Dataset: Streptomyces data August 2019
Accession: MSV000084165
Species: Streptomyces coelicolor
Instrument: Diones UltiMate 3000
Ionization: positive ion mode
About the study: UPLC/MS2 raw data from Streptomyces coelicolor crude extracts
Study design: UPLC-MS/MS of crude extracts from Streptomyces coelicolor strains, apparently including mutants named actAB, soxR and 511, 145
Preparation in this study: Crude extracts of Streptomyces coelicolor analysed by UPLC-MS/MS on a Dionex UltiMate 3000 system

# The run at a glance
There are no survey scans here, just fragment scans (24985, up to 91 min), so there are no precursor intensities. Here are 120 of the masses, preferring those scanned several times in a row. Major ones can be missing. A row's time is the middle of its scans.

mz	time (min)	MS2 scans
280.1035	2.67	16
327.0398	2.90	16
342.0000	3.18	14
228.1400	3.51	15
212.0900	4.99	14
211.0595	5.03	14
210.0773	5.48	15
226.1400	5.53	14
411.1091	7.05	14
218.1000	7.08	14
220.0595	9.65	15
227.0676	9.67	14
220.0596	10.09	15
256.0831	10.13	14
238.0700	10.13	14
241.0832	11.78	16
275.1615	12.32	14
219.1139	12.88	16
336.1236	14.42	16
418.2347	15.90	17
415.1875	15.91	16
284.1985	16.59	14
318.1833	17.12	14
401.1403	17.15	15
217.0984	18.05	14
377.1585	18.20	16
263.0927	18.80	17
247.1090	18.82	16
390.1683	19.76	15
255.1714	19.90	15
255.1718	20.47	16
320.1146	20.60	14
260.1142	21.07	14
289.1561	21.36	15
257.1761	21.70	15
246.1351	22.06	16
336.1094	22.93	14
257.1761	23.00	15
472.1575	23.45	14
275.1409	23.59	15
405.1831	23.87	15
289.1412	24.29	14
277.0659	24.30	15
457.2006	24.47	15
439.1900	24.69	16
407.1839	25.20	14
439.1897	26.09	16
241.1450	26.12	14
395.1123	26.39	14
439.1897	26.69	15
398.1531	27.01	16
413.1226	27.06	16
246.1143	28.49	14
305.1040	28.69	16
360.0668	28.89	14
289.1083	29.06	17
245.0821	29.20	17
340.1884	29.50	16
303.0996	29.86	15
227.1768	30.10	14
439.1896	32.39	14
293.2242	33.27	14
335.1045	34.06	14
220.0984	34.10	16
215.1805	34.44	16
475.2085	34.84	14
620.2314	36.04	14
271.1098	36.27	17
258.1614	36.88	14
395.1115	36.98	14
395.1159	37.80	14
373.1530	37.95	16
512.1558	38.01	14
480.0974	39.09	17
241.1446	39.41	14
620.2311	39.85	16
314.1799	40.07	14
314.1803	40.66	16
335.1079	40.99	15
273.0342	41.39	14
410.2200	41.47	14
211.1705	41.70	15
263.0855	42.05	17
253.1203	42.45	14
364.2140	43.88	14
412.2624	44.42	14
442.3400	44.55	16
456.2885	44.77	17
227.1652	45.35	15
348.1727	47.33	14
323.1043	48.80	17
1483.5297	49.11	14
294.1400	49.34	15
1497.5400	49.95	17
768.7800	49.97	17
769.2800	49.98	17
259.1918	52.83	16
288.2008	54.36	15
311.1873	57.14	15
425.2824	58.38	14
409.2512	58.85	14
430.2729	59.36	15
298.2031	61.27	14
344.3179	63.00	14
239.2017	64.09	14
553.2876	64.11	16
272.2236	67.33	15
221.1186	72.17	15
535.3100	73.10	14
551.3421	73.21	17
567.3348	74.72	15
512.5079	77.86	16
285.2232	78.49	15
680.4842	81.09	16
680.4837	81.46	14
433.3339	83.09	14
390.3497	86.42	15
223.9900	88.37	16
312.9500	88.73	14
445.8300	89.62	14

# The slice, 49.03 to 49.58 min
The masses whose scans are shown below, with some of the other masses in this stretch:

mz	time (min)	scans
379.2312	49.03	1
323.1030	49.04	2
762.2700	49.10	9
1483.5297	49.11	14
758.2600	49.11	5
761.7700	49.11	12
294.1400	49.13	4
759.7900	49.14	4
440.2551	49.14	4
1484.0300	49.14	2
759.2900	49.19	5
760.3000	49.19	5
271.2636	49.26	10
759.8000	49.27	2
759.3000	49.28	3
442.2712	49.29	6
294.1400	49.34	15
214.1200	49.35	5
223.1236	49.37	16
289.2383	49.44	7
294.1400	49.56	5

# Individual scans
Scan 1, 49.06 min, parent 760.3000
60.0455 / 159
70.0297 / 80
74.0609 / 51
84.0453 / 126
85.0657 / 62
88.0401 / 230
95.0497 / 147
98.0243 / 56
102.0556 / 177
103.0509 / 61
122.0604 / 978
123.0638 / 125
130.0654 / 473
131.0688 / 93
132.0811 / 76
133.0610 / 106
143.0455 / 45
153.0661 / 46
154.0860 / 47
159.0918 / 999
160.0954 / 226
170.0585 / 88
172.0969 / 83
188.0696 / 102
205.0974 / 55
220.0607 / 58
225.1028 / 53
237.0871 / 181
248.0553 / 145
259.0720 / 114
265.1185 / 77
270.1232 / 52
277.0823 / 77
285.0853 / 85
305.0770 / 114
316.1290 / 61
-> Fragments with one fitting formula: 159.0918 C10H11N2+, 132.0811 C9H10N+, 130.0654 C9H8N+, 102.0556 C4H8NO2+, 98.0243 C4H4NO2+, 95.0497 C6H7O+, 88.0401 C3H6NO2+, 85.0657 C5H9O+, 84.0453 C4H6NO+, 74.0609 C3H8NO+, 70.0297 C3H4NO+, 60.0455 C2H6NO+. Possible markers: 159.0918 (tryptophan immonium), 130.0654 (indole methylene).

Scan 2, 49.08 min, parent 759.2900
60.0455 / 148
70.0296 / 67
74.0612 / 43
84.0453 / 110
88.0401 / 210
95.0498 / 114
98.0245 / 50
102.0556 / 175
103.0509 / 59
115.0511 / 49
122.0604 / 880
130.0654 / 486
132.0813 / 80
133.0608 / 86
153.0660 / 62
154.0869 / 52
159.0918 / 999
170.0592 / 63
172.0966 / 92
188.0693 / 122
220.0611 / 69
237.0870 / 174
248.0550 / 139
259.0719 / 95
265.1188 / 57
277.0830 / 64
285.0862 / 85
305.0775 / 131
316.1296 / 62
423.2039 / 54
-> Fragments with one fitting formula: 159.0918 C10H11N2+, 154.0869 C8H12NO2+, 132.0813 C9H10N+, 130.0654 C9H8N+, 102.0556 C4H8NO2+, 95.0498 C6H7O+, 88.0401 C3H6NO2+, 84.0453 C4H6NO+, 70.0296 C3H4NO+, 60.0455 C2H6NO+. Possible markers: 159.0918 (tryptophan immonium), 130.0654 (indole methylene).

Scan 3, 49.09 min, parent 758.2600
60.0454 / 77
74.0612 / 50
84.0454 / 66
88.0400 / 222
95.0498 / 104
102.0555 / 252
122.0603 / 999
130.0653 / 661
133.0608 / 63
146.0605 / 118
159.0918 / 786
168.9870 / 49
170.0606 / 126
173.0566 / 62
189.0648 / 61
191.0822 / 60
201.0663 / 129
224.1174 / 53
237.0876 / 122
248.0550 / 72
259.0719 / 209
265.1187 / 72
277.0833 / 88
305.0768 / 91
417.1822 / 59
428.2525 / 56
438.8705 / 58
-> Candidate ion formulas, none certain: C27H44N5O20+, score 0.10. Fragments with one fitting formula: 159.0918 C10H11N2+, 130.0653 C9H8N+, 102.0555 C4H8NO2+, 95.0498 C6H7O+, 88.0400 C3H6NO2+, 84.0454 C4H6NO+, 60.0454 C2H6NO+. Possible markers: 159.0918 (tryptophan immonium), 130.0653 (indole methylene).

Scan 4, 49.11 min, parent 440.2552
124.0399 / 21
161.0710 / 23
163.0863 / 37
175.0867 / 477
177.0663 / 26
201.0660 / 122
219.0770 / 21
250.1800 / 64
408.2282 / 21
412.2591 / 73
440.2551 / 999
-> Tentative composition C25H34N3O4+. This scan alone may not settle the call. Estimated probability 0.85.
Peak formulas, by exact mass: 440.2551 = precursor; 412.2591 = C24H34N3O3+ loss of CO; 408.2282 = C24H30N3O3+ loss of CH4O; 250.1800 = C15H24NO2+; 219.0770 = C11H11N2O3+; 201.0660 = C11H9N2O2+; 177.0663 = C9H9N2O2+; 175.0867 = C10H11N2O+; 163.0863 = C9H11N2O+; 161.0710 = C9H9N2O+; 124.0399 = C6H6NO2+

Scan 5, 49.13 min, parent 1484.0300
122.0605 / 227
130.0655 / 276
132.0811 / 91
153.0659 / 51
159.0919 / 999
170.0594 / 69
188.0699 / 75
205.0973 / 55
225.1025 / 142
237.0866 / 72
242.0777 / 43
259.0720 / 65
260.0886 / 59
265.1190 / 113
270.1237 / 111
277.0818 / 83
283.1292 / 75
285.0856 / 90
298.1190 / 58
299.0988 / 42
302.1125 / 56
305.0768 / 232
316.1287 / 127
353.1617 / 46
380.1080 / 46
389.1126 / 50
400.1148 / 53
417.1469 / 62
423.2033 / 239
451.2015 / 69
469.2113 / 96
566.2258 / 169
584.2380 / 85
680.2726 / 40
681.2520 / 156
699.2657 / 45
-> Fragments with one fitting formula: 159.0919 C10H11N2+, 132.0811 C9H10N+, 130.0655 C9H8N+, 122.0605 C7H8NO+. Possible markers: 159.0919 (tryptophan immonium), 130.0655 (indole methylene).

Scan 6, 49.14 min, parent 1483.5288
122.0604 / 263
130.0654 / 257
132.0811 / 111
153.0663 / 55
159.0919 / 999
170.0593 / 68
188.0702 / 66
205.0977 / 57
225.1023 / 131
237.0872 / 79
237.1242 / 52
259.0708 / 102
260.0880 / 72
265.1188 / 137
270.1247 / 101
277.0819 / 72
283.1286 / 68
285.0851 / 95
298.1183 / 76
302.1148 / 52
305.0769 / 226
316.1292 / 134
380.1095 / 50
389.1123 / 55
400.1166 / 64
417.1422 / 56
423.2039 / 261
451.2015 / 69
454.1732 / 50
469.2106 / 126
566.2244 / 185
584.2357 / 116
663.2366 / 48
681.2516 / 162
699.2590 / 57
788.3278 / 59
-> Tentatively CCCC1OC1C(=O)NC(CO)C(=O)NC1C(=O)NC(Cc2c[nH]c3ccccc23)C(=O)NC(CC(=O)O)C(=O)NC(CC(=O)O)C(=O)NC(c2ccc(O)cc2)C(=O)NC(CC(=O)O)C(=O)NCC(=O)NC(C(O)C(N)=O)C(=O)NC(CCC(=O)O)C(=O)NC(Cc2c[nH]c3ccccc23)C(=O)OC1C or a related isomer (C66H78N14O26, [M+H]+). Estimated probability 0.52. Likely class: Peptidomimetics.
Structure candidates for C66H78N14O26 [M+H]+, most likely first: CCCC1OC1C(=O)NC(CO)C(=O)NC1C(=O)NC(Cc2c[nH]c3ccccc23)C(=O)NC(CC(=O)O)C(=O)NC(CC(=O)O)C(=O)NC(c2ccc(O)cc2)C(=O)NC(CC(=O)O)C(=O)NCC(=O)NC(C(O)C(N)=O)C(=O)NC(CCC(=O)O)C(=O)NC(Cc2c[nH]c3ccccc23)C(=O)OC1C (0.24); none of these (0.76)
Peak formulas, by exact mass: 305.0769 = C14H13N2O6+; 277.0819 = C13H13N2O5+; 270.1247 = C15H16N3O2+; 260.0880 = C9H14N3O6+; 237.1242 = C12H17N2O3+; 237.0872 = C11H13N2O4+; 225.1023 = C14H13N2O+; 205.0977 = C11H13N2O2+; 188.0702 = C11H10NO2+; 159.0919 = C10H11N2+; 153.0663 = C7H9N2O2+; 132.0811 = C9H10N+; 130.0654 = C9H8N+; 122.0604 = C7H8NO+

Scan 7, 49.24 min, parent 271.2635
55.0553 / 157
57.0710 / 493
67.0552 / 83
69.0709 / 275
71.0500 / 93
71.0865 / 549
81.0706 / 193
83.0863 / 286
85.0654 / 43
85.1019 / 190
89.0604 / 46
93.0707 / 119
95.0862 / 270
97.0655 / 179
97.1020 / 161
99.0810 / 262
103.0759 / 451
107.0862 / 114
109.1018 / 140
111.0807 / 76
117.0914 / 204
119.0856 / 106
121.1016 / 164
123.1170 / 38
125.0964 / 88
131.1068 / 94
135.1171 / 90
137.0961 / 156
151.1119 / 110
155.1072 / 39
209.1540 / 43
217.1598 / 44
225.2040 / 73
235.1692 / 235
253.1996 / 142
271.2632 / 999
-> C17H35O2+; most likely C17H34O2 as [M+H]+. No structure assigned. Estimated probability 0.95. Likely class: Fatty Acyls.
Structure candidates for C17H34O2 [M+H]+, most likely first: Methyl hexadecanoate, CCCCCCCCCCCCCCCC(=O)OC (0.37); none of these (0.63)
Peak formulas, by exact mass: 271.2632 = precursor; 135.1171 = C10H15+; 131.1068 = C7H15O2+; 125.0964 = C8H13O+; 123.1170 = C9H15+; 121.1016 = C9H13+; 117.0914 = C6H13O2+; 111.0807 = C7H11O+; 109.1018 = C8H13+; 107.0862 = C8H11+; 103.0759 = C5H11O2+; 99.0810 = C6H11O+; 97.1020 = C7H13+; 97.0655 = C6H9O+; 95.0862 = C7H11+; 93.0707 = C7H9+; 85.1019 = C6H13+; 85.0654 = C5H9O+; 83.0863 = C6H11+; 81.0706 = C6H9+; 71.0865 = C5H11+; 71.0500 = C4H7O+; 69.0709 = C5H9+; 67.0552 = C5H7+; 57.0710 = C4H9+; 55.0553 = C4H7+

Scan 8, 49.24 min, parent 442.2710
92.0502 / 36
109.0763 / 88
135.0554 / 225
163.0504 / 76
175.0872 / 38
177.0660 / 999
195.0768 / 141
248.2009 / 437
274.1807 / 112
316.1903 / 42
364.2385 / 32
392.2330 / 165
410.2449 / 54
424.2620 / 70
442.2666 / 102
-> C25H36N3O4+; most likely C25H35N3O4 as [M+H]+. No structure assigned. Estimated probability 0.74.
Peak formulas, by exact mass: 442.2666 = precursor; 424.2620 = C25H34N3O3+ loss of H2O; 410.2449 = C24H32N3O3+ loss of CH4O; 392.2330 = C24H30N3O2+; 316.1903 = C19H26NO3+; 274.1807 = C17H24NO2+; 248.2009 = C16H26NO+; 195.0768 = C9H11N2O3+; 177.0660 = C9H9N2O2+; 163.0504 = C8H7N2O2+; 135.0554 = C7H7N2O+; 109.0763 = C6H9N2+

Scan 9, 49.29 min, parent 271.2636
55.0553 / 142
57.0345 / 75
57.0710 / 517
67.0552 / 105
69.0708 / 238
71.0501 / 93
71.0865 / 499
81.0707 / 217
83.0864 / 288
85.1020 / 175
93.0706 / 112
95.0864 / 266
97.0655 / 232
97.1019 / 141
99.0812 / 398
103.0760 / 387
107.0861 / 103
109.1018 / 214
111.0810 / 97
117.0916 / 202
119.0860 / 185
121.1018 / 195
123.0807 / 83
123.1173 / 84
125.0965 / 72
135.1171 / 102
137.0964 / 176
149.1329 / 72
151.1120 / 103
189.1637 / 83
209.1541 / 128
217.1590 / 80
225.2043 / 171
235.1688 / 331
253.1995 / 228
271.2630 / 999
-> C17H35O2+; most likely C17H34O2 as [M+H]+. No structure assigned. Estimated probability 0.93. Likely class: Fatty Acyls.
Structure candidates for C17H34O2 [M+H]+, most likely first: Methyl hexadecanoate, CCCCCCCCCCCCCCCC(=O)OC (0.36); none of these (0.64)
Peak formulas, by exact mass: 271.2630 = precursor; 149.1329 = C11H17+; 135.1171 = C10H15+; 125.0965 = C8H13O+; 123.1173 = C9H15+; 121.1018 = C9H13+; 117.0916 = C6H13O2+; 111.0810 = C7H11O+; 109.1018 = C8H13+; 107.0861 = C8H11+; 103.0760 = C5H11O2+; 99.0812 = C6H11O+; 97.1019 = C7H13+; 97.0655 = C6H9O+; 95.0864 = C7H11+; 93.0706 = C7H9+; 85.1020 = C6H13+; 83.0864 = C6H11+; 81.0707 = C6H9+; 71.0865 = C5H11+; 71.0501 = C4H7O+; 69.0708 = C5H9+; 67.0552 = C5H7+; 57.0710 = C4H9+; 57.0345 = C3H5O+; 55.0553 = C4H7+

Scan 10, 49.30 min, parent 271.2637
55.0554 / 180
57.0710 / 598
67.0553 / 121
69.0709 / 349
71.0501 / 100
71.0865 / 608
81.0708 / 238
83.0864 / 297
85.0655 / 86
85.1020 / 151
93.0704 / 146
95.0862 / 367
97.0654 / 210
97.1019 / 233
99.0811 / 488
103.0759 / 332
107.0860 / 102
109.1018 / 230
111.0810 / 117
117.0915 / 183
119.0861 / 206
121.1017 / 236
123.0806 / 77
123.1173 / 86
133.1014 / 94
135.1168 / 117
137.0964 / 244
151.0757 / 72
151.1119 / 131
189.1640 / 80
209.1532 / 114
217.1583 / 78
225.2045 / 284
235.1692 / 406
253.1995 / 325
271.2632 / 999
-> C17H35O2+; most likely C17H34O2 as [M+H]+. No structure assigned. Estimated probability 0.96.
Peak formulas, by exact mass: 271.2632 = precursor; 135.1168 = C10H15+; 123.1173 = C9H15+; 121.1017 = C9H13+; 117.0915 = C6H13O2+; 111.0810 = C7H11O+; 109.1018 = C8H13+; 107.0860 = C8H11+; 103.0759 = C5H11O2+; 99.0811 = C6H11O+; 97.1019 = C7H13+; 97.0654 = C6H9O+; 95.0862 = C7H11+; 93.0704 = C7H9+; 85.1020 = C6H13+; 85.0655 = C5H9O+; 83.0864 = C6H11+; 81.0708 = C6H9+; 71.0865 = C5H11+; 71.0501 = C4H7O+; 69.0709 = C5H9+; 67.0553 = C5H7+; 57.0710 = C4H9+; 55.0554 = C4H7+

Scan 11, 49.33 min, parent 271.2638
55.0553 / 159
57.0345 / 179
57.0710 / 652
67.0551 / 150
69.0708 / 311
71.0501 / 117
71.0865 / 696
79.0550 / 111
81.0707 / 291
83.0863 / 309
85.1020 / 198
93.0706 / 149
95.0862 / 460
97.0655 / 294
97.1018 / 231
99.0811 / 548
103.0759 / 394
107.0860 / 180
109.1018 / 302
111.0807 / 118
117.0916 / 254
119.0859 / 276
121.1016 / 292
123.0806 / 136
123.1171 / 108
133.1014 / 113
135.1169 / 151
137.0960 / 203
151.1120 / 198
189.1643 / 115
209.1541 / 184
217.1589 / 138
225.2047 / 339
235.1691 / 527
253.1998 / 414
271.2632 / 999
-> C17H35O2+; most likely C17H34O2 as [M+H]+. No structure assigned. Estimated probability 0.96.
Peak formulas, by exact mass: 271.2632 = precursor; 135.1169 = C10H15+; 123.1171 = C9H15+; 121.1016 = C9H13+; 117.0916 = C6H13O2+; 111.0807 = C7H11O+; 109.1018 = C8H13+; 107.0860 = C8H11+; 103.0759 = C5H11O2+; 99.0811 = C6H11O+; 97.1018 = C7H13+; 97.0655 = C6H9O+; 95.0862 = C7H11+; 93.0706 = C7H9+; 85.1020 = C6H13+; 83.0863 = C6H11+; 81.0707 = C6H9+; 79.0550 = C6H7+; 71.0865 = C5H11+; 71.0501 = C4H7O+; 69.0708 = C5H9+; 67.0551 = C5H7+; 57.0710 = C4H9+; 57.0345 = C3H5O+; 55.0553 = C4H7+

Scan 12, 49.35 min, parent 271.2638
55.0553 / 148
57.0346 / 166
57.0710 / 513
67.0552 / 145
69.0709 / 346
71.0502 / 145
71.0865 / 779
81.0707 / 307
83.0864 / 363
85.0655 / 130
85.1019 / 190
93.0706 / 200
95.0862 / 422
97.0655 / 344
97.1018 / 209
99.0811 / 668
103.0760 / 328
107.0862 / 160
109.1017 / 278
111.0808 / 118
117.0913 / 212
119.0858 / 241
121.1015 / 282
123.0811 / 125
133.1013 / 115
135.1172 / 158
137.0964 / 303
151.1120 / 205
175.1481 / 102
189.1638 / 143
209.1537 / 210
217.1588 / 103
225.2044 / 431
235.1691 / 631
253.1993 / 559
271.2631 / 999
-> C17H35O2+; most likely C17H34O2 as [M+H]+. No structure assigned. Estimated probability 0.96.
Peak formulas, by exact mass: 271.2631 = precursor; 135.1172 = C10H15+; 121.1015 = C9H13+; 117.0913 = C6H13O2+; 111.0808 = C7H11O+; 109.1017 = C8H13+; 107.0862 = C8H11+; 103.0760 = C5H11O2+; 99.0811 = C6H11O+; 97.1018 = C7H13+; 97.0655 = C6H9O+; 95.0862 = C7H11+; 93.0706 = C7H9+; 85.1019 = C6H13+; 85.0655 = C5H9O+; 83.0864 = C6H11+; 81.0707 = C6H9+; 71.0865 = C5H11+; 71.0502 = C4H7O+; 69.0709 = C5H9+; 67.0552 = C5H7+; 57.0710 = C4H9+; 57.0346 = C3H5O+; 55.0553 = C4H7+

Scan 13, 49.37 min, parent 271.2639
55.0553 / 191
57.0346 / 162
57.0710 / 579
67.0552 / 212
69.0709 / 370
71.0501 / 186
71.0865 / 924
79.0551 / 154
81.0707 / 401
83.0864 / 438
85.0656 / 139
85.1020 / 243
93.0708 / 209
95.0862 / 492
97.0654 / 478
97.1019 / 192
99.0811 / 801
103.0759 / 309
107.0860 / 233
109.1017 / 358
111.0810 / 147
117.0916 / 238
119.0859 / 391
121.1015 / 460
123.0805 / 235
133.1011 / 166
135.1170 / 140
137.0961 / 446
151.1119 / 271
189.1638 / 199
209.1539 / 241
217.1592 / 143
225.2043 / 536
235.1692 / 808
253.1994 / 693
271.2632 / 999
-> C17H35O2+; most likely C17H34O2 as [M+H]+. No structure assigned. Estimated probability 0.96.
Peak formulas, by exact mass: 271.2632 = precursor; 135.1170 = C10H15+; 121.1015 = C9H13+; 117.0916 = C6H13O2+; 111.0810 = C7H11O+; 109.1017 = C8H13+; 107.0860 = C8H11+; 103.0759 = C5H11O2+; 99.0811 = C6H11O+; 97.1019 = C7H13+; 97.0654 = C6H9O+; 95.0862 = C7H11+; 93.0708 = C7H9+; 85.1020 = C6H13+; 85.0656 = C5H9O+; 83.0864 = C6H11+; 81.0707 = C6H9+; 79.0551 = C6H7+; 71.0865 = C5H11+; 71.0501 = C4H7O+; 69.0709 = C5H9+; 67.0552 = C5H7+; 57.0710 = C4H9+; 57.0346 = C3H5O+; 55.0553 = C4H7+

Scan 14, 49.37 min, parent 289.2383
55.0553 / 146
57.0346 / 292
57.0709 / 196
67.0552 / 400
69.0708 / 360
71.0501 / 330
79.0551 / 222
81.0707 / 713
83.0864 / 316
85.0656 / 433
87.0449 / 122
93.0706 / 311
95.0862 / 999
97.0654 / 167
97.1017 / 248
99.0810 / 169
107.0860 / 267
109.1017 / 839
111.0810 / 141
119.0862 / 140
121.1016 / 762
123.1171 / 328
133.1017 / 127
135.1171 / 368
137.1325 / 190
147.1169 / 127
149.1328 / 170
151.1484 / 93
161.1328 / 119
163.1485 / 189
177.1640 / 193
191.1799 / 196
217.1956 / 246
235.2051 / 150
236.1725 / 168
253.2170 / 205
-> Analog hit: FA 18:1;O2 | [M+H]+ | delta -26.0157 | -C2H2. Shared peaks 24, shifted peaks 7. Ion C16H33O4+, neutral C16H32O4. Likely change: C2H2 fewer. The link is tentative.
Peak formulas, by exact mass: 253.2170 = C16H29O2+ loss of 2 H2O; 235.2051 = C16H27O+ loss of 3 H2O; 149.1328 = C11H17+; 147.1169 = C11H15+; 137.1325 = C10H17+; 135.1171 = C10H15+; 133.1017 = C10H13+; 123.1171 = C9H15+; 121.1016 = C9H13+; 119.0862 = C9H11+; 111.0810 = C7H11O+; 109.1017 = C8H13+; 107.0860 = C8H11+; 99.0810 = C6H11O+; 97.1017 = C7H13+; 97.0654 = C6H9O+; 95.0862 = C7H11+; 93.0706 = C7H9+; 85.0656 = C5H9O+; 83.0864 = C6H11+; 81.0707 = C6H9+; 79.0551 = C6H7+; 71.0501 = C4H7O+; 69.0708 = C5H9+; 67.0552 = C5H7+; 57.0709 = C4H9+; 57.0346 = C3H5O+; 55.0553 = C4H7+

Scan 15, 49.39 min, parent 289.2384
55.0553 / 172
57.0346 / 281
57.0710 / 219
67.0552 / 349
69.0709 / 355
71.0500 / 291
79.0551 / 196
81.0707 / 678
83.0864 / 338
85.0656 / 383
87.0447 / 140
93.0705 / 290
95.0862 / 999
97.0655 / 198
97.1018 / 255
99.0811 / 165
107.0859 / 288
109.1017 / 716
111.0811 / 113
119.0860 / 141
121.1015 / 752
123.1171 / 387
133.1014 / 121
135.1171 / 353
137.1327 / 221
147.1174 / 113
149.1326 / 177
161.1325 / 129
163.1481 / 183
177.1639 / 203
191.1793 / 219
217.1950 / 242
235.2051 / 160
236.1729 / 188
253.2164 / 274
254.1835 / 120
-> C16H33O4+; most likely C16H32O4 as [M+H]+. No structure assigned. Estimated probability 0.92.
Peak formulas, by exact mass: 253.2164 = C16H29O2+ loss of 2 H2O; 235.2051 = C16H27O+ loss of 3 H2O; 217.1950 = C16H25+; 191.1793 = C14H23+; 177.1639 = C13H21+; 149.1326 = C11H17+; 147.1174 = C11H15+; 137.1327 = C10H17+; 135.1171 = C10H15+; 133.1014 = C10H13+; 123.1171 = C9H15+; 121.1015 = C9H13+; 119.0860 = C9H11+; 111.0811 = C7H11O+; 109.1017 = C8H13+; 107.0859 = C8H11+; 99.0811 = C6H11O+; 97.1018 = C7H13+; 97.0655 = C6H9O+; 95.0862 = C7H11+; 93.0705 = C7H9+; 87.0447 = C4H7O2+; 85.0656 = C5H9O+; 83.0864 = C6H11+; 81.0707 = C6H9+; 79.0551 = C6H7+; 71.0500 = C4H7O+; 69.0709 = C5H9+; 67.0552 = C5H7+; 57.0710 = C4H9+; 57.0346 = C3H5O+; 55.0553 = C4H7+

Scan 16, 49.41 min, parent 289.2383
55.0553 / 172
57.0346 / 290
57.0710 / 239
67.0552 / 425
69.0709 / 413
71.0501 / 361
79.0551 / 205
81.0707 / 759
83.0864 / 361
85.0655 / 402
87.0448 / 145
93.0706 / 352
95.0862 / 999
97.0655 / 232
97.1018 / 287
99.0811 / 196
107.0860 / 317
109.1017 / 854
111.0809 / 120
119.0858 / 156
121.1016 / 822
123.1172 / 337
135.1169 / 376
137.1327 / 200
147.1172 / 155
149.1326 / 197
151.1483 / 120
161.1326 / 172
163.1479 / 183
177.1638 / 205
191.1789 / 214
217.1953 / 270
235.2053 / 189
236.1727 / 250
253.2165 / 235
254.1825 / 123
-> C16H33O4+; most likely C16H32O4 as [M+H]+. No structure assigned. Estimated probability 0.92.
Peak formulas, by exact mass: 253.2165 = C16H29O2+ loss of 2 H2O; 235.2053 = C16H27O+ loss of 3 H2O; 217.1953 = C16H25+; 191.1789 = C14H23+; 177.1638 = C13H21+; 151.1483 = C11H19+; 149.1326 = C11H17+; 147.1172 = C11H15+; 137.1327 = C10H17+; 135.1169 = C10H15+; 123.1172 = C9H15+; 121.1016 = C9H13+; 119.0858 = C9H11+; 111.0809 = C7H11O+; 109.1017 = C8H13+; 107.0860 = C8H11+; 99.0811 = C6H11O+; 97.1018 = C7H13+; 97.0655 = C6H9O+; 95.0862 = C7H11+; 93.0706 = C7H9+; 87.0448 = C4H7O2+; 85.0655 = C5H9O+; 83.0864 = C6H11+; 81.0707 = C6H9+; 79.0551 = C6H7+; 71.0501 = C4H7O+; 69.0709 = C5H9+; 67.0552 = C5H7+; 57.0710 = C4H9+; 57.0346 = C3H5O+; 55.0553 = C4H7+

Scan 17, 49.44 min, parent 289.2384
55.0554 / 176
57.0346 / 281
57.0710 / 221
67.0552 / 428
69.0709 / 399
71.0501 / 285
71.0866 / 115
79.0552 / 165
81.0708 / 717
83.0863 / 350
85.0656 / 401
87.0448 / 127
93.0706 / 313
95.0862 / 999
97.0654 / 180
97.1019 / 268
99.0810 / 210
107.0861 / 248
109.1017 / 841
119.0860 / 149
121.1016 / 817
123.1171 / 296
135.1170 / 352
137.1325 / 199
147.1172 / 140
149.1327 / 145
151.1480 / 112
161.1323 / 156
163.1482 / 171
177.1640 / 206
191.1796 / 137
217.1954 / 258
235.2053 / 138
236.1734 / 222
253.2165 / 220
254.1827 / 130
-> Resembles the [M+H]+ spectrum of FA 18:1;O2 (m/z 315.2530); the precursor differs by -C2H2. 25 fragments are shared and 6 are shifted. That gives C16H32O4 ([M+H]+). Reads as C2H2 fewer. The link is tentative.
Peak formulas, by exact mass: 253.2165 = C16H29O2+ loss of 2 H2O; 235.2053 = C16H27O+ loss of 3 H2O; 149.1327 = C11H17+; 147.1172 = C11H15+; 137.1325 = C10H17+; 135.1170 = C10H15+; 123.1171 = C9H15+; 121.1016 = C9H13+; 119.0860 = C9H11+; 109.1017 = C8H13+; 107.0861 = C8H11+; 99.0810 = C6H11O+; 97.1019 = C7H13+; 97.0654 = C6H9O+; 95.0862 = C7H11+; 93.0706 = C7H9+; 85.0656 = C5H9O+; 83.0863 = C6H11+; 81.0708 = C6H9+; 79.0552 = C6H7+; 71.0866 = C5H11+; 71.0501 = C4H7O+; 69.0709 = C5H9+; 67.0552 = C5H7+; 57.0710 = C4H9+; 57.0346 = C3H5O+; 55.0554 = C4H7+

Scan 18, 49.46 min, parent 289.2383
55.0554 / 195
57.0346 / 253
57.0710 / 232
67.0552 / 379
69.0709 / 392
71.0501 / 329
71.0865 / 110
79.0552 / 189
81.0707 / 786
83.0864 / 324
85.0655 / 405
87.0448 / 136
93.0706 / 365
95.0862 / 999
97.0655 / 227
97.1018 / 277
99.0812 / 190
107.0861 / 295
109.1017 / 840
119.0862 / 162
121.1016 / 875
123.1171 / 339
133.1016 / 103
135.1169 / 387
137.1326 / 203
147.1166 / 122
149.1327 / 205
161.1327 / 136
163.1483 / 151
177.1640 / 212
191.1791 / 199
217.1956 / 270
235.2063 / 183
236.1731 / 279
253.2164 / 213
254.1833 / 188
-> C16H33O4+; most likely C16H32O4 as [M+H]+. No structure assigned. Estimated probability 0.92.
Peak formulas, by exact mass: 253.2164 = C16H29O2+ loss of 2 H2O; 235.2063 = C16H27O+ loss of 3 H2O; 217.1956 = C16H25+; 191.1791 = C14H23+; 177.1640 = C13H21+; 149.1327 = C11H17+; 147.1166 = C11H15+; 137.1326 = C10H17+; 135.1169 = C10H15+; 133.1016 = C10H13+; 123.1171 = C9H15+; 121.1016 = C9H13+; 119.0862 = C9H11+; 109.1017 = C8H13+; 107.0861 = C8H11+; 99.0812 = C6H11O+; 97.1018 = C7H13+; 97.0655 = C6H9O+; 95.0862 = C7H11+; 93.0706 = C7H9+; 87.0448 = C4H7O2+; 85.0655 = C5H9O+; 83.0864 = C6H11+; 81.0707 = C6H9+; 79.0552 = C6H7+; 71.0865 = C5H11+; 71.0501 = C4H7O+; 69.0709 = C5H9+; 67.0552 = C5H7+; 57.0710 = C4H9+; 57.0346 = C3H5O+; 55.0554 = C4H7+

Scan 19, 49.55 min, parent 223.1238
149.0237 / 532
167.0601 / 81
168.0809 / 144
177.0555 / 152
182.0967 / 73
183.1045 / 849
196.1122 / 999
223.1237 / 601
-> C15H15N2+; most likely C15H14N2 as [M+H]+. No structure assigned. Estimated probability 0.88.
Structure candidates for C15H14N2 [M+H]+, most likely first: N#CCc1c2n(c3ccccc13)CCC1CC21 (0.11); none of these (0.89)
Peak formulas, by exact mass: 223.1237 = precursor; 196.1122 = C14H14N+ loss of HCN; 183.1045 = C13H13N+•; 182.0967 = C13H12N+ loss of C2H3N; 168.0809 = C12H10N+ loss of C3H5N; 167.0601 = C11H7N2+ loss of C4H8

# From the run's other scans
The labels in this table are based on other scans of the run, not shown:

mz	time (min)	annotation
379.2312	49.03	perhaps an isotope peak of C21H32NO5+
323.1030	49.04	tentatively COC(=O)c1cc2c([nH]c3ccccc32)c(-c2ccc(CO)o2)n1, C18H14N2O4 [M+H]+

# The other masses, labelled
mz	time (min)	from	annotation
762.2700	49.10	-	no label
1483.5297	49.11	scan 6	tentatively CCCC1OC1C(=O)NC(CO)C(=O)NC1C(=O)NC(Cc2c[nH]c3ccccc23)C(=O)NC(CC(=O)O)C(=O)NC(CC(=O)O)C(=O)NC(c2ccc(O)cc2)C(=O)NC(CC(=O)O)C(=O)NCC(=O)NC(C(O)C(N)=O)C(=O)NC(CCC(=O)O)C(=O)NC(Cc2c[nH]c3ccccc23)C(=O)OC1C or an isomer, C66H78N14O26 [M+H]+
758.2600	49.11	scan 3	no label
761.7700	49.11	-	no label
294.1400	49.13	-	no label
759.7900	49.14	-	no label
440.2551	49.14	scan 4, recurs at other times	tentatively C25H34N3O4+ (perhaps background, or a peak's tail)
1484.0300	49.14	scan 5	no label
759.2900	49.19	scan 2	no label
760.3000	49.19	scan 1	no label
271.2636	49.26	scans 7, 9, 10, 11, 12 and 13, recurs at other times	probably C17H34O2 [M+H]+ (perhaps background, or a peak's tail)
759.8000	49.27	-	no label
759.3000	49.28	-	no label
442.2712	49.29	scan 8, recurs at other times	probably C25H35N3O4 [M+H]+ (perhaps background, or a peak's tail)
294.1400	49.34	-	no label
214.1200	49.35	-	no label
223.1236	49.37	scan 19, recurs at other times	probably C15H14N2 [M+H]+ (perhaps background, or a peak's tail)
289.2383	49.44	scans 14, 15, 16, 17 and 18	probably C16H32O4 [M+H]+
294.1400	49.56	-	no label